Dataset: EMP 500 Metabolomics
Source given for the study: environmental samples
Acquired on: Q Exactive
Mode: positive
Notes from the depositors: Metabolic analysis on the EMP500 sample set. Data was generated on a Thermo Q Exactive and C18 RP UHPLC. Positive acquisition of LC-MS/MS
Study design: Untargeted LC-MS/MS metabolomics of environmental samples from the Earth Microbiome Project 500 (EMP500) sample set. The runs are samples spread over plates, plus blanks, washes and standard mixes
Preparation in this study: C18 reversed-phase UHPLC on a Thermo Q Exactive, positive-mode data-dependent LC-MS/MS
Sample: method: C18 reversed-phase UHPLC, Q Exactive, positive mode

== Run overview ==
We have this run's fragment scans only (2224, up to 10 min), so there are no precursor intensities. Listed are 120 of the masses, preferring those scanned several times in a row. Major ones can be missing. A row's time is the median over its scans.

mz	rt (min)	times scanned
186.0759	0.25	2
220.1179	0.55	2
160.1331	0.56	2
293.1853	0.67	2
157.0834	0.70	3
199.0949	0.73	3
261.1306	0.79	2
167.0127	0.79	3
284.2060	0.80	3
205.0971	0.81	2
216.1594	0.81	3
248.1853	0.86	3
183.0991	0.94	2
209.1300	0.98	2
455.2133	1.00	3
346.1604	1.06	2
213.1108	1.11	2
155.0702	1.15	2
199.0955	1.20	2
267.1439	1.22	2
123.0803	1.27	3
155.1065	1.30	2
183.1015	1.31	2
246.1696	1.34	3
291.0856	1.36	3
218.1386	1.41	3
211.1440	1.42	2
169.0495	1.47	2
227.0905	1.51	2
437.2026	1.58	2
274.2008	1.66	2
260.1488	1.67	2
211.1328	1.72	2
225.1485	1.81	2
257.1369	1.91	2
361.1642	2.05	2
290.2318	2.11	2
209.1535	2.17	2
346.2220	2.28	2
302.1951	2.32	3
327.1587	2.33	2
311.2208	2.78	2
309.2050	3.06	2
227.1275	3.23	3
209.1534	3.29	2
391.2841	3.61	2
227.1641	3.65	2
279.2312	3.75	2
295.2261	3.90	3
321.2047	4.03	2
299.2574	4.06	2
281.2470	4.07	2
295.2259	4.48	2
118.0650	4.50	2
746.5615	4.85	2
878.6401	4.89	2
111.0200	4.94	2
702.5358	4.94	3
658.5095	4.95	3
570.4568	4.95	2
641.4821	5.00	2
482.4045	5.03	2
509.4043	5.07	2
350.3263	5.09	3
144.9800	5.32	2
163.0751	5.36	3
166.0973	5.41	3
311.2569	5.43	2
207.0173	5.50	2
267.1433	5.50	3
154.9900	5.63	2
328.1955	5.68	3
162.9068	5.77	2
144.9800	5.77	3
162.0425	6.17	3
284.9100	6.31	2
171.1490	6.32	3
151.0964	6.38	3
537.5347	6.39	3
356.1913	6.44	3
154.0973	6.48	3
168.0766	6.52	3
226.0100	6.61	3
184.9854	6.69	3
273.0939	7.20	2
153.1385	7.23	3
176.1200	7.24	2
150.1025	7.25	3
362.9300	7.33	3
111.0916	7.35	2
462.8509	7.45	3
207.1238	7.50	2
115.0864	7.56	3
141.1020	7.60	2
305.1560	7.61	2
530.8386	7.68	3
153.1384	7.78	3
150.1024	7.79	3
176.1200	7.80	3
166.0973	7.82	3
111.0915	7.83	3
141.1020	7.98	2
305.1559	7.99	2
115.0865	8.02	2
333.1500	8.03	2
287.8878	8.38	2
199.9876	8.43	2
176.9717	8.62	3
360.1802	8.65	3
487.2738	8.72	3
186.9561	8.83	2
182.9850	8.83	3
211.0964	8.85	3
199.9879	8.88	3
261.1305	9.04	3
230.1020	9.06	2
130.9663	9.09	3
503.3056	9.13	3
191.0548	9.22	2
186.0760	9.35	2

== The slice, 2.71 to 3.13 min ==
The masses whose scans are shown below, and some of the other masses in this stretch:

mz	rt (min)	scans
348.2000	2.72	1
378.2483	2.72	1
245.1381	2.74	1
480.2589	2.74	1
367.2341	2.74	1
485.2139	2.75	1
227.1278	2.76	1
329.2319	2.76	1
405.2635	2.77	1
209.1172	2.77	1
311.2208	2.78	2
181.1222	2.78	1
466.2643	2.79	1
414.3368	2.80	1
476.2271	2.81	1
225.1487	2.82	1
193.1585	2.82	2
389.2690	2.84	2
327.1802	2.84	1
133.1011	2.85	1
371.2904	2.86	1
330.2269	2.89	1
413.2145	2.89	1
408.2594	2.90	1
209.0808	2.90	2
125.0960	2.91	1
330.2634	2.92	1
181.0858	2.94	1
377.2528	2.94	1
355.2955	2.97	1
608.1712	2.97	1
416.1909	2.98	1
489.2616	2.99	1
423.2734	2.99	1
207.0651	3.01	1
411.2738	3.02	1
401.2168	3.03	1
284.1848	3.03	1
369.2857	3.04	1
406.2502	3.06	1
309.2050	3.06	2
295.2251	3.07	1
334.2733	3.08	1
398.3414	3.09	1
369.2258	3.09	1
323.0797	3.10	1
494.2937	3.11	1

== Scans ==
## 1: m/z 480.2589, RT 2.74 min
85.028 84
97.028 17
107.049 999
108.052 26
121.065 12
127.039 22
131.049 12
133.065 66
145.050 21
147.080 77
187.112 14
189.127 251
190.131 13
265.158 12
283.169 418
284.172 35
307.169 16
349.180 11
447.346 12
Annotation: [M+NH4]+ of 2-[1,7-bis(4-hydroxyphenyl)heptan-3-yloxy]-6-(hydroxymethyl)oxane-3,4,5-triol (C25H34O8); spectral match. OCC1OC(OC(CCCCc2ccc(O)cc2)CCc2ccc(O)cc2)C(O)C(O)C1O Regioisomers cannot be ruled out by MS2. Compound class: Diarylheptanoids.
Fragment ions:
  283.169 C19H23O2+
  189.127 C13H17O+
  187.112 C13H15O+
  147.080 C10H11O+
  145.050 C6H9O4+
  133.065 C9H9O+
  131.049 C9H7O+
  127.039 C6H7O3+
  121.065 C8H9O+
  107.049 C7H7O+
  97.028 C5H5O2+
  85.028 C4H5O2+

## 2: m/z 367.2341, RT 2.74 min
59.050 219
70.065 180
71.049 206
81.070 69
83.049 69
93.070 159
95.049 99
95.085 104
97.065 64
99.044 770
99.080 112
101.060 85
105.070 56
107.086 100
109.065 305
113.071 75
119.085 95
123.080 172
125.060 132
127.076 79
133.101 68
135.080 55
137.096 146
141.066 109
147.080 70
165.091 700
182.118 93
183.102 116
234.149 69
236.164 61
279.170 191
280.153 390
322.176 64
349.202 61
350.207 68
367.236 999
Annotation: Level 4: C18H30N4O4 | [M+H]+.
Fragment ions:
  367.236 precursor
  350.207 C18H28N3O4+
  322.176 C16H24N3O4+
  280.153 C15H22NO4+
  279.170 C15H23N2O3+
  236.164 C14H22NO2+
  234.149 C14H20NO2+
  183.102 C10H15O3+
  182.118 C10H16NO2+
  165.091 C10H13O2+
  147.080 C10H11O+
  141.066 C6H9N2O2+
  137.096 C9H13O+
  135.080 C9H11O+
  133.101 C10H13+
  127.076 C7H11O2+
  125.060 C7H9O2+
  123.080 C8H11O+
  119.085 C9H11+
  113.071 C5H9N2O+
  109.065 C7H9O+
  107.086 C8H11+
  105.070 C8H9+
  101.060 C5H9O2+
  99.080 C6H11O+
  99.044 C5H7O2+
  97.065 C6H9O+
  95.085 C7H11+
  95.049 C6H7O+
  93.070 C7H9+
  83.049 C5H7O+
  81.070 C6H9+
  71.049 C4H7O+
  70.065 C4H8N+
  59.050 C3H7O+

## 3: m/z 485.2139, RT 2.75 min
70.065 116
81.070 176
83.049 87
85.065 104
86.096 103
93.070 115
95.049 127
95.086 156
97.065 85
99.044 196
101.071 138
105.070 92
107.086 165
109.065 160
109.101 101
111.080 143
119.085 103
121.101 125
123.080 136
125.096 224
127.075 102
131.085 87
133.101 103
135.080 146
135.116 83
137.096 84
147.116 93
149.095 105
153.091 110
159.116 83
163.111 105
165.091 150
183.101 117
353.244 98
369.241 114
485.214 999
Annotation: Appears at about the same time as scan 1, and together they fit one molecule, C25H34O8, as [M+NH4]+ there and [M+Na]+ here. Without that clue: Fragments with one fitting formula: 159.116 C12H15+, 147.116 C11H15+, 135.116 C10H15+, 133.101 C10H13+, 131.085 C10H11+, 125.096 C8H13O+, 123.080 C8H11O+, 121.101 C9H13+, 119.085 C9H11+, 111.080 C7H11O+, 109.101 C8H13+, 109.065 C7H9O+, 107.086 C8H11+, 105.070 C8H9+, 101.071 C4H9N2O+, 99.044 C5H7O2+, 97.065 C6H9O+, 95.086 C7H11+, 95.049 C6H7O+, 93.070 C7H9+, 86.096 C5H12N+, 85.065 C5H9O+, 83.049 C5H7O+, 81.070 C6H9+, 70.065 C4H8N+. Often a marker: 86.096 (leucine or isoleucine immonium), 70.065 (proline immonium); isomers are possible.

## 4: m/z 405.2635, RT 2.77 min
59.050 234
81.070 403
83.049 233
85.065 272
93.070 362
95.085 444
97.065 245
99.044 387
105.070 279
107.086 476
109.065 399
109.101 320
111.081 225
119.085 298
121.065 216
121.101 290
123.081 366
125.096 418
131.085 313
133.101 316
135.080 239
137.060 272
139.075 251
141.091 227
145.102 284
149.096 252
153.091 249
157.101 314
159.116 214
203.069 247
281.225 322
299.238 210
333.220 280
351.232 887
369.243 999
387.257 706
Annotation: C24H37O5+; most likely C24H36O5 as [M+H]+. No structure assigned. (p = 0.84).
Fragment ions:
  369.243 C24H33O3+
  351.232 C24H31O2+
  333.220 C24H29O+
  299.238 C21H31O+
  281.225 C21H29+
  159.116 C12H15+
  157.101 C12H13+
  153.091 C9H13O2+
  149.096 C10H13O+
  145.102 C11H13+
  141.091 C8H13O2+
  139.075 C8H11O2+
  137.060 C8H9O2+
  135.080 C9H11O+
  133.101 C10H13+
  131.085 C10H11+
  125.096 C8H13O+
  123.081 C8H11O+
  121.101 C9H13+
  121.065 C8H9O+
  119.085 C9H11+
  111.081 C7H11O+
  109.101 C8H13+
  109.065 C7H9O+
  107.086 C8H11+
  105.070 C8H9+
  99.044 C5H7O2+
  97.065 C6H9O+
  95.085 C7H11+
  93.070 C7H9+
  85.065 C5H9O+
  83.049 C5H7O+
  81.070 C6H9+
  59.050 C3H7O+

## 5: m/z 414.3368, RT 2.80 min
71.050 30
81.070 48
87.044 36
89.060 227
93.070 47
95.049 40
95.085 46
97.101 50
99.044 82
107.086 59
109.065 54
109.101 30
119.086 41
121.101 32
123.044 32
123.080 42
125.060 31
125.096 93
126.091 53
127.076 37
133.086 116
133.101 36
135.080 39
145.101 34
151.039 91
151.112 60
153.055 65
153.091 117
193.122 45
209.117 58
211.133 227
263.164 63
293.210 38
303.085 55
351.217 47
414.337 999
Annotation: Fragments with one fitting formula: 153.091 C9H13O2+, 153.055 C8H9O3+, 151.112 C10H15O+, 145.101 C11H13+, 135.080 C9H11O+, 133.101 C10H13+, 133.086 C6H13O3+, 127.076 C7H11O2+, 126.091 C7H12NO+, 125.096 C8H13O+, 125.060 C7H9O2+, 123.080 C8H11O+, 123.044 C7H7O2+, 121.101 C9H13+, 119.086 C9H11+, 109.101 C8H13+, 109.065 C7H9O+, 107.086 C8H11+, 99.044 C5H7O2+, 97.101 C7H13+, 95.085 C7H11+, 95.049 C6H7O+, 93.070 C7H9+, 89.060 C4H9O2+, 87.044 C4H7O2+, 81.070 C6H9+, 71.050 C4H7O+. Often a marker: 133.086 (polyethylene glycol unit), 89.060 (polyethylene glycol unit); isomers are possible.

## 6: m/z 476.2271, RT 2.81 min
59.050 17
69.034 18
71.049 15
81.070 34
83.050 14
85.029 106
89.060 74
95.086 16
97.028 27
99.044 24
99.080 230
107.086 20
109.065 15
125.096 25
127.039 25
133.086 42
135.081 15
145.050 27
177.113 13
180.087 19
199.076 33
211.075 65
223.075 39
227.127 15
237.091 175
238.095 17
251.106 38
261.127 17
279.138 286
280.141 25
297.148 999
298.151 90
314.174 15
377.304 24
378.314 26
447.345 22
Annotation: C25H34NO8+; most likely C25H30O8 as [M+NH4]+. No structure assigned. (p = 0.98).
Ranked candidates for C25H30O8 [M+NH4]+:
  O=C1CCCCc2ccc(O)c(c2)-c2cc(ccc2OC2OC(CO)C(O)C(O)C2O)CC1, p=0.14
  O=C1CCCCc2ccc(OC3OC(CO)C(O)C(O)C3O)c(c2)Oc2ccc(cc2)CC1, p=0.11
  none of these, p=0.75
Fragment ions:
  297.148 C19H21O3+
  279.138 C19H19O2+
  237.091 C16H13O2+
  211.075 C14H11O2+
  133.086 C6H13O3+
  99.080 C6H11O+
  89.060 C4H9O2+
  85.029 C4H5O2+

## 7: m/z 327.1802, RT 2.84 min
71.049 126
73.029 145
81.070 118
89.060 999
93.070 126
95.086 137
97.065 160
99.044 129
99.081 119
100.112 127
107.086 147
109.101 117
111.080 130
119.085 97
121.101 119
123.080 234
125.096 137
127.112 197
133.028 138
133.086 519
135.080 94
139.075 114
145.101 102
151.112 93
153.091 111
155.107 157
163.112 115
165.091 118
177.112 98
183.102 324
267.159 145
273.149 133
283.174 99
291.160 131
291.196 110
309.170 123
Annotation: Ion formula C17H27O6+; adduct and structure open. (p = 0.99).
Fragment ions:
  309.170 C17H25O5+
  291.160 C17H23O4+
  273.149 C17H21O3+
  267.159 C15H23O4+
  183.102 C10H15O3+
  177.112 C8H17O4+
  165.091 C10H13O2+
  163.112 C11H15O+
  155.107 C9H15O2+
  153.091 C9H13O2+
  151.112 C10H15O+
  145.101 C11H13+
  139.075 C8H11O2+
  135.080 C9H11O+
  133.086 C6H13O3+
  133.028 C8H5O2+
  127.112 C8H15O+
  125.096 C8H13O+
  123.080 C8H11O+
  121.101 C9H13+
  119.085 C9H11+
  111.080 C7H11O+
  109.101 C8H13+
  107.086 C8H11+
  99.081 C6H11O+
  99.044 C5H7O2+
  97.065 C6H9O+
  95.086 C7H11+
  93.070 C7H9+
  89.060 C4H9O2+
  81.070 C6H9+
  73.029 C3H5O2+
  71.049 C4H7O+

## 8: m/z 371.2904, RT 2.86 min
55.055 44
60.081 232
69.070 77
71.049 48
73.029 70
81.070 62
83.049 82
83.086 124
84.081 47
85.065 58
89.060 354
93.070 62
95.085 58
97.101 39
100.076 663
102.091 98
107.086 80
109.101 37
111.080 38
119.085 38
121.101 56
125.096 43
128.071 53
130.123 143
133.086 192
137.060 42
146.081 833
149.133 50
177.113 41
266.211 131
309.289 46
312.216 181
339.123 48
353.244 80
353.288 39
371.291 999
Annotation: Ion formula C20H39N2O4+; adduct and structure open. (p = 0.99).
Fragment ions:
  371.291 precursor
  312.216 C17H30NO4+
  309.289 C19H37N2O+
  266.211 C16H28NO2+
  149.133 C11H17+
  146.081 C6H12NO3+
  137.060 C8H9O2+
  130.123 C7H16NO+
  128.071 C6H10NO2+
  125.096 C8H13O+
  121.101 C9H13+
  119.085 C9H11+
  111.080 C7H11O+
  109.101 C8H13+
  107.086 C8H11+
  102.091 C5H12NO+
  100.076 C5H10NO+
  97.101 C7H13+
  95.085 C7H11+
  93.070 C7H9+
  85.065 C5H9O+
  84.081 C5H10N+
  83.086 C6H11+
  83.049 C5H7O+
  81.070 C6H9+
  73.029 C3H5O2+
  71.049 C4H7O+
  69.070 C5H9+
  60.081 C3H10N+
  55.055 C4H7+

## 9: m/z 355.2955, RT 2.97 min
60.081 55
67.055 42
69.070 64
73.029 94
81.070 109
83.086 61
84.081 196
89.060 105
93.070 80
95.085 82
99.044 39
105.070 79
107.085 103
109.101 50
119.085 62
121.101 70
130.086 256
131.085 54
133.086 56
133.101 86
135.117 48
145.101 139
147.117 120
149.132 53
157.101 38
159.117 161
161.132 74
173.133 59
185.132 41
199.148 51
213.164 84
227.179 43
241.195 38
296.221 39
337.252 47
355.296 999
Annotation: Tentative composition C20H39N2O3+. (p = 0.78).
Fragment ions:
  355.296 precursor
  296.221 C17H30NO3+
  241.195 C18H25+
  227.179 C17H23+
  185.132 C14H17+
  173.133 C13H17+
  161.132 C12H17+
  159.117 C12H15+
  157.101 C12H13+
  149.132 C11H17+
  147.117 C11H15+
  145.101 C11H13+
  135.117 C10H15+
  133.101 C10H13+
  131.085 C10H11+
  130.086 C6H12NO2+
  121.101 C9H13+
  119.085 C9H11+
  109.101 C8H13+
  107.085 C8H11+
  105.070 C8H9+
  99.044 C5H7O2+
  95.085 C7H11+
  93.070 C7H9+
  84.081 C5H10N+
  83.086 C6H11+
  81.070 C6H9+
  73.029 C3H5O2+
  69.070 C5H9+
  67.055 C5H7+
  60.081 C3H10N+

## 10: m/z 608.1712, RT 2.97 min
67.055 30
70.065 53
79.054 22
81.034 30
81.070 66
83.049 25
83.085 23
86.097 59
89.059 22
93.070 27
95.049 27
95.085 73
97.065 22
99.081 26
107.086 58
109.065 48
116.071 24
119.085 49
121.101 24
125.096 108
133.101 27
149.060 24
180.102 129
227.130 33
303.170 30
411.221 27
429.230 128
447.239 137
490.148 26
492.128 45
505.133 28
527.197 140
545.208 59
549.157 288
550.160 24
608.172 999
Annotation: Fragments with one fitting formula: 133.101 C10H13+, 125.096 C8H13O+, 121.101 C9H13+, 119.085 C9H11+, 116.071 C5H10NO2+, 109.065 C7H9O+, 107.086 C8H11+, 99.081 C6H11O+, 97.065 C6H9O+, 95.085 C7H11+, 95.049 C6H7O+, 93.070 C7H9+, 89.059 C4H9O2+, 86.097 C5H12N+, 83.085 C6H11+, 83.049 C5H7O+, 81.070 C6H9+, 81.034 C5H5O+, 79.054 C6H7+, 70.065 C4H8N+, 67.055 C5H7+. Often a marker: 86.097 (leucine or isoleucine immonium), 70.065 (proline immonium); isomers are possible.

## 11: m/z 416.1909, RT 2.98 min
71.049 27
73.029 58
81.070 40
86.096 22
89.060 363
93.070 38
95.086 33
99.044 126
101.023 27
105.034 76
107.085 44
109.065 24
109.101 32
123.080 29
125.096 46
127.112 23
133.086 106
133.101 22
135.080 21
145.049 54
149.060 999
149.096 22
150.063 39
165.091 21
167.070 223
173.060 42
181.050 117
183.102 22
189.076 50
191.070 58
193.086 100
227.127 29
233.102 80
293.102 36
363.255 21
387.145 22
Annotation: C19H30NO9+; most likely C19H26O9 as [M+NH4]+. No structure assigned. (p = 0.93). Class: Benzene and substituted derivatives.
Ranked candidates for C19H26O9 [M+NH4]+:
  O=C(CCC(=O)OCCOCCOC(=O)c1ccccc1)OCCOCCO (in silico), p=0.11
  none of these, p=0.89
Fragment ions:
  233.102 C10H17O6+
  193.086 C11H13O3+
  191.070 C11H11O3+
  189.076 C8H13O5+
  181.050 C9H9O4+
  173.060 C11H9O2+
  167.070 C9H11O3+
  149.060 C9H9O2+
  145.049 C6H9O4+
  133.086 C6H13O3+
  125.096 C8H13O+
  107.085 C8H11+
  105.034 C7H5O+
  99.044 C5H7O2+
  89.060 C4H9O2+
  81.070 C6H9+
  73.029 C3H5O2+

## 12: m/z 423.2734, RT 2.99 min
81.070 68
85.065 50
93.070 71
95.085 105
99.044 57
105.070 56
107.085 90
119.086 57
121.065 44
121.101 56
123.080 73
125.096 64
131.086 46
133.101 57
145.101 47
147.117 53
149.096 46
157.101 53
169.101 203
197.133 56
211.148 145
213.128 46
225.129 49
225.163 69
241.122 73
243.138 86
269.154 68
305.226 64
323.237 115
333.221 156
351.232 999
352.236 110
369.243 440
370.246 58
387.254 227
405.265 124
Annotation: Level 3: related to the [M+H]+ ion of 3a-7,12-diketo-cholanic-acid, CC(CCC(=O)O)C1CCC2C3C(=O)CC4CC(O)CCC4(C)C3CC(=O)C12C, with +H2O (+18.0106 Da). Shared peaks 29, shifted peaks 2. That gives C24H39O6+. The link is tentative.
Fragment ions:
  405.265 C24H37O5+
  387.254 C24H35O4+
  369.243 C24H33O3+
  351.232 C24H31O2+
  333.221 C24H29O+
  323.237 C23H31O+
  305.226 C23H29+
  211.148 C16H19+
  197.133 C15H17+
  169.101 C13H13+
  157.101 C12H13+
  149.096 C10H13O+
  147.117 C11H15+
  145.101 C11H13+
  133.101 C10H13+
  131.086 C10H11+
  125.096 C8H13O+
  123.080 C8H11O+
  121.101 C9H13+
  119.086 C9H11+
  107.085 C8H11+
  105.070 C8H9+
  95.085 C7H11+
  93.070 C7H9+

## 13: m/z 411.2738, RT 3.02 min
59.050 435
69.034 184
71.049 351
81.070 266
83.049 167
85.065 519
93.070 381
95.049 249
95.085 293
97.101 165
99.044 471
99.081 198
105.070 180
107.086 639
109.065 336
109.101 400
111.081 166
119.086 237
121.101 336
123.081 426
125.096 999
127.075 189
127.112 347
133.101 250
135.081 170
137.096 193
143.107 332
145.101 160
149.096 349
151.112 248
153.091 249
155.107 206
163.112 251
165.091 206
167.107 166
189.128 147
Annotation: Ion formula C23H39O6+; adduct and structure open. (p = 1.00).
Fragment ions:
  189.128 C13H17O+
  167.107 C10H15O2+
  165.091 C10H13O2+
  163.112 C11H15O+
  155.107 C9H15O2+
  153.091 C9H13O2+
  151.112 C10H15O+
  149.096 C10H13O+
  145.101 C11H13+
  143.107 C8H15O2+
  137.096 C9H13O+
  135.081 C9H11O+
  133.101 C10H13+
  127.112 C8H15O+
  127.075 C7H11O2+
  125.096 C8H13O+
  123.081 C8H11O+
  121.101 C9H13+
  119.086 C9H11+
  111.081 C7H11O+
  109.101 C8H13+
  109.065 C7H9O+
  107.086 C8H11+
  105.070 C8H9+
  99.081 C6H11O+
  99.044 C5H7O2+
  97.101 C7H13+
  95.085 C7H11+
  95.049 C6H7O+
  93.070 C7H9+
  85.065 C5H9O+
  83.049 C5H7O+
  81.070 C6H9+
  71.049 C4H7O+
  69.034 C4H5O+
  59.050 C3H7O+

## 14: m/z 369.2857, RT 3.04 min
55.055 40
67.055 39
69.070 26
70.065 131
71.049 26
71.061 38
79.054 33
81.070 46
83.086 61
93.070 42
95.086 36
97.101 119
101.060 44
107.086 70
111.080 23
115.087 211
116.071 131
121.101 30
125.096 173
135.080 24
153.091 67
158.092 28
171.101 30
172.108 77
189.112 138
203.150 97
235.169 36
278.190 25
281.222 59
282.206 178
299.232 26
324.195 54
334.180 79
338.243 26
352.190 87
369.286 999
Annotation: Likely the lipid FA 13:1 amide of arginine (C19H36N4O3, [M+H]+). (p = 0.75).
Fragment ions:
  369.286 precursor
  338.243 C18H32N3O3+
  299.232 C16H31N2O3+
  282.206 C16H28NO3+
  281.222 C16H29N2O2+
  235.169 C15H23O2+
  203.150 C8H19N4O2+
  172.108 C7H14N3O2+
  171.101 C9H15O3+
  158.092 C6H12N3O2+
  153.091 C9H13O2+
  135.080 C9H11O+
  125.096 C8H13O+
  121.101 C9H13+
  116.071 C5H10NO2+
  115.087 C5H11N2O+
  111.080 C7H11O+
  107.086 C8H11+
  101.060 C5H9O2+
  97.101 C7H13+
  95.086 C7H11+
  93.070 C7H9+
  83.086 C6H11+
  81.070 C6H9+
  79.054 C6H7+
  71.061 C3H7N2+
  71.049 C4H7O+
  70.065 C4H8N+
  69.070 C5H9+
  67.055 C5H7+
  55.055 C4H7+

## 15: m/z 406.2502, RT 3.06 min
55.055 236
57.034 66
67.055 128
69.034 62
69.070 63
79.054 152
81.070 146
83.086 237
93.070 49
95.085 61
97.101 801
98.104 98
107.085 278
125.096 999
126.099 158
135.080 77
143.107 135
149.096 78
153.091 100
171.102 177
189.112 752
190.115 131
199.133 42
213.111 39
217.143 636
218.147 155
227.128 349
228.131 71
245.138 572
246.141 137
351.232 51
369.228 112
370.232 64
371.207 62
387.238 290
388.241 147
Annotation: Precursor loses H2O to 388.241. Fragments with one fitting formula: 171.102 C9H15O3+, 149.096 C10H13O+, 143.107 C8H15O2+, 135.080 C9H11O+, 125.096 C8H13O+, 107.085 C8H11+, 97.101 C7H13+, 95.085 C7H11+, 83.086 C6H11+, 81.070 C6H9+, 79.054 C6H7+, 69.070 C5H9+, 69.034 C4H5O+, 67.055 C5H7+, 57.034 C3H5O+, 55.055 C4H7+.

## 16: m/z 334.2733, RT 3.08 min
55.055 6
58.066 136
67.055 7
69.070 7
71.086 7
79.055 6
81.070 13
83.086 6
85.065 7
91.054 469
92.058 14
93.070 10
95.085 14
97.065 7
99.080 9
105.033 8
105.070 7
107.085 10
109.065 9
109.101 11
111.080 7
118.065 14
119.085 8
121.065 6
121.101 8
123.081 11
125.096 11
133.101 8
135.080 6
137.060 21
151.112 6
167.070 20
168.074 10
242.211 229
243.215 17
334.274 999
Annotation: C21H36NO2+; most likely C21H36NO2 as [M]+. No structure assigned. (p = 0.92). Class: Benzene and substituted derivatives.
Ranked candidates for C21H36NO2 [M]+:
  C[N+](C)(CCCCCCCCCCCC(=O)O)Cc1ccccc1 (in silico), p=0.22
  none of these, p=0.78
Fragment ions:
  334.274 precursor
  242.211 C14H28NO2+
  137.060 C8H9O2+
  91.054 C7H7+
  58.066 C3H8N+

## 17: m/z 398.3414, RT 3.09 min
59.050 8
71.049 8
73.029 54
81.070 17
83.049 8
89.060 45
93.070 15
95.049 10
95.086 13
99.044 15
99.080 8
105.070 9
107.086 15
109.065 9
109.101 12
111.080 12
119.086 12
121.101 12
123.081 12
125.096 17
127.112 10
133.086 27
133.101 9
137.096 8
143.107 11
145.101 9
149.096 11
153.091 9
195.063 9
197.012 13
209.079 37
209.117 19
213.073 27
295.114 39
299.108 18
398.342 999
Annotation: Fragments with one fitting formula: 153.091 C9H13O2+, 149.096 C10H13O+, 145.101 C11H13+, 143.107 C8H15O2+, 137.096 C9H13O+, 133.101 C10H13+, 133.086 C6H13O3+, 127.112 C8H15O+, 125.096 C8H13O+, 123.081 C8H11O+, 121.101 C9H13+, 119.086 C9H11+, 111.080 C7H11O+, 109.101 C8H13+, 109.065 C7H9O+, 107.086 C8H11+, 105.070 C8H9+, 99.080 C6H11O+, 99.044 C5H7O2+, 95.086 C7H11+, 95.049 C6H7O+, 93.070 C7H9+, 89.060 C4H9O2+, 83.049 C5H7O+, 81.070 C6H9+, 73.029 C3H5O2+, 71.049 C4H7O+, 59.050 C3H7O+. Often a marker: 133.086 (polyethylene glycol unit), 89.060 (polyethylene glycol unit); isomers are possible.

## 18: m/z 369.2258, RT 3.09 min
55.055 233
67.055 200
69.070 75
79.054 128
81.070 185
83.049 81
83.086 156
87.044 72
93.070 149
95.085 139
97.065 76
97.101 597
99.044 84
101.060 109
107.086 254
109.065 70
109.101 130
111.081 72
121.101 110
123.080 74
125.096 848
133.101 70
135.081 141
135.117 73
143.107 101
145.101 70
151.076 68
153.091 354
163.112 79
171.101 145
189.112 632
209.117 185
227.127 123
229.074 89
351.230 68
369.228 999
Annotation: Ion formula C20H33O6+; adduct and structure open. (p = 1.00).
Fragment ions:
  369.228 precursor
  209.117 C12H17O3+
  189.112 C9H17O4+
  171.101 C9H15O3+
  163.112 C11H15O+
  153.091 C9H13O2+
  151.076 C9H11O2+
  145.101 C11H13+
  143.107 C8H15O2+
  135.117 C10H15+
  135.081 C9H11O+
  133.101 C10H13+
  125.096 C8H13O+
  123.080 C8H11O+
  121.101 C9H13+
  111.081 C7H11O+
  109.101 C8H13+
  109.065 C7H9O+
  107.086 C8H11+
  101.060 C5H9O2+
  99.044 C5H7O2+
  97.101 C7H13+
  97.065 C6H9O+
  95.085 C7H11+
  93.070 C7H9+
  87.044 C4H7O2+
  83.086 C6H11+
  83.049 C5H7O+
  81.070 C6H9+
  79.054 C6H7+
  69.070 C5H9+
  67.055 C5H7+
  55.055 C4H7+

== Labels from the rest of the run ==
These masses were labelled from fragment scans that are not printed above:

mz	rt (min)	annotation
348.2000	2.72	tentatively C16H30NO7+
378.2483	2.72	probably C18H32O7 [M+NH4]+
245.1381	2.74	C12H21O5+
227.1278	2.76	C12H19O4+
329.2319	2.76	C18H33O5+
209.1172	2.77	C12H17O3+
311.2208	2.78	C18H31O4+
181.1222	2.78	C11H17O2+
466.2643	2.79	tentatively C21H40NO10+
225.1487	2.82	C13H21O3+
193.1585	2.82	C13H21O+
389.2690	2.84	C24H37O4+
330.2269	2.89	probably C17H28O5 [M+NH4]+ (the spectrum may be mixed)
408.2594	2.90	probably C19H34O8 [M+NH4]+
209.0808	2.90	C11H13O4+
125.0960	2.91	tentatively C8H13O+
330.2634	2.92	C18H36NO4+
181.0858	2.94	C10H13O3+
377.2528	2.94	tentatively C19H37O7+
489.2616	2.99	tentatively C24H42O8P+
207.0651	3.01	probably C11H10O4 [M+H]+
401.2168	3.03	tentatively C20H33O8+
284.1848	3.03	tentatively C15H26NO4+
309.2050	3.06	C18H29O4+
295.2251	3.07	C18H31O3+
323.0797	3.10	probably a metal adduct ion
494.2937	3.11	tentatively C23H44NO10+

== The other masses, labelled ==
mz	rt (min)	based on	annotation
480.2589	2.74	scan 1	putatively 2-[1,7-bis(4-hydroxyphenyl)heptan-3-yloxy]-6-(hydroxymethyl)oxane-3,4,5-triol or an isomer, C25H34O8 [M+NH4]+
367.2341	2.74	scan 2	probably C18H30N4O4 [M+H]+
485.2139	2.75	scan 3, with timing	probably [M+Na]+ of the molecule that gives 480.2589 (C25H34O8)
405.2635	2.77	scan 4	probably C24H36O5 [M+H]+
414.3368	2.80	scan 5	unlabelled
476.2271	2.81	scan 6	probably C25H30O8 [M+NH4]+
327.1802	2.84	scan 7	C17H27O6+
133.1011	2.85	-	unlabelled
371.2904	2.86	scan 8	C20H39N2O4+
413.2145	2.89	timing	probably [M+Na]+ of the molecule that gives 408.2594 (C19H34O8)
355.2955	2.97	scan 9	tentatively C20H39N2O3+
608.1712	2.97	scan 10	unlabelled
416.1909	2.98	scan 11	probably C19H26O9 [M+NH4]+
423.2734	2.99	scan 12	C24H39O6+
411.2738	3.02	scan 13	C23H39O6+
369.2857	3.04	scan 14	likely FA 13:1 amide of arginine, C19H36N4O3 [M+H]+
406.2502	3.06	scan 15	unlabelled
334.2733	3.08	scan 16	probably C21H36NO2 [M]+
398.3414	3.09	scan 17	unlabelled
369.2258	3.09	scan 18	C20H33O6+

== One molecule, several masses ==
- At 2.74 min, 2 masses probably come from one molecule, putatively 2-[1,7-bis(4-hydroxyphenyl)heptan-3-yloxy]-6-(hydroxymethyl)oxane-3,4,5-triol or an isomer (C25H34O8): 480.2589 [M+NH4]+ and 485.2139 [M+Na]+.
- At 2.90 min, 2 masses probably come from one molecule, C19H34O8: 408.2594 [M+NH4]+ and 413.2145 [M+Na]+.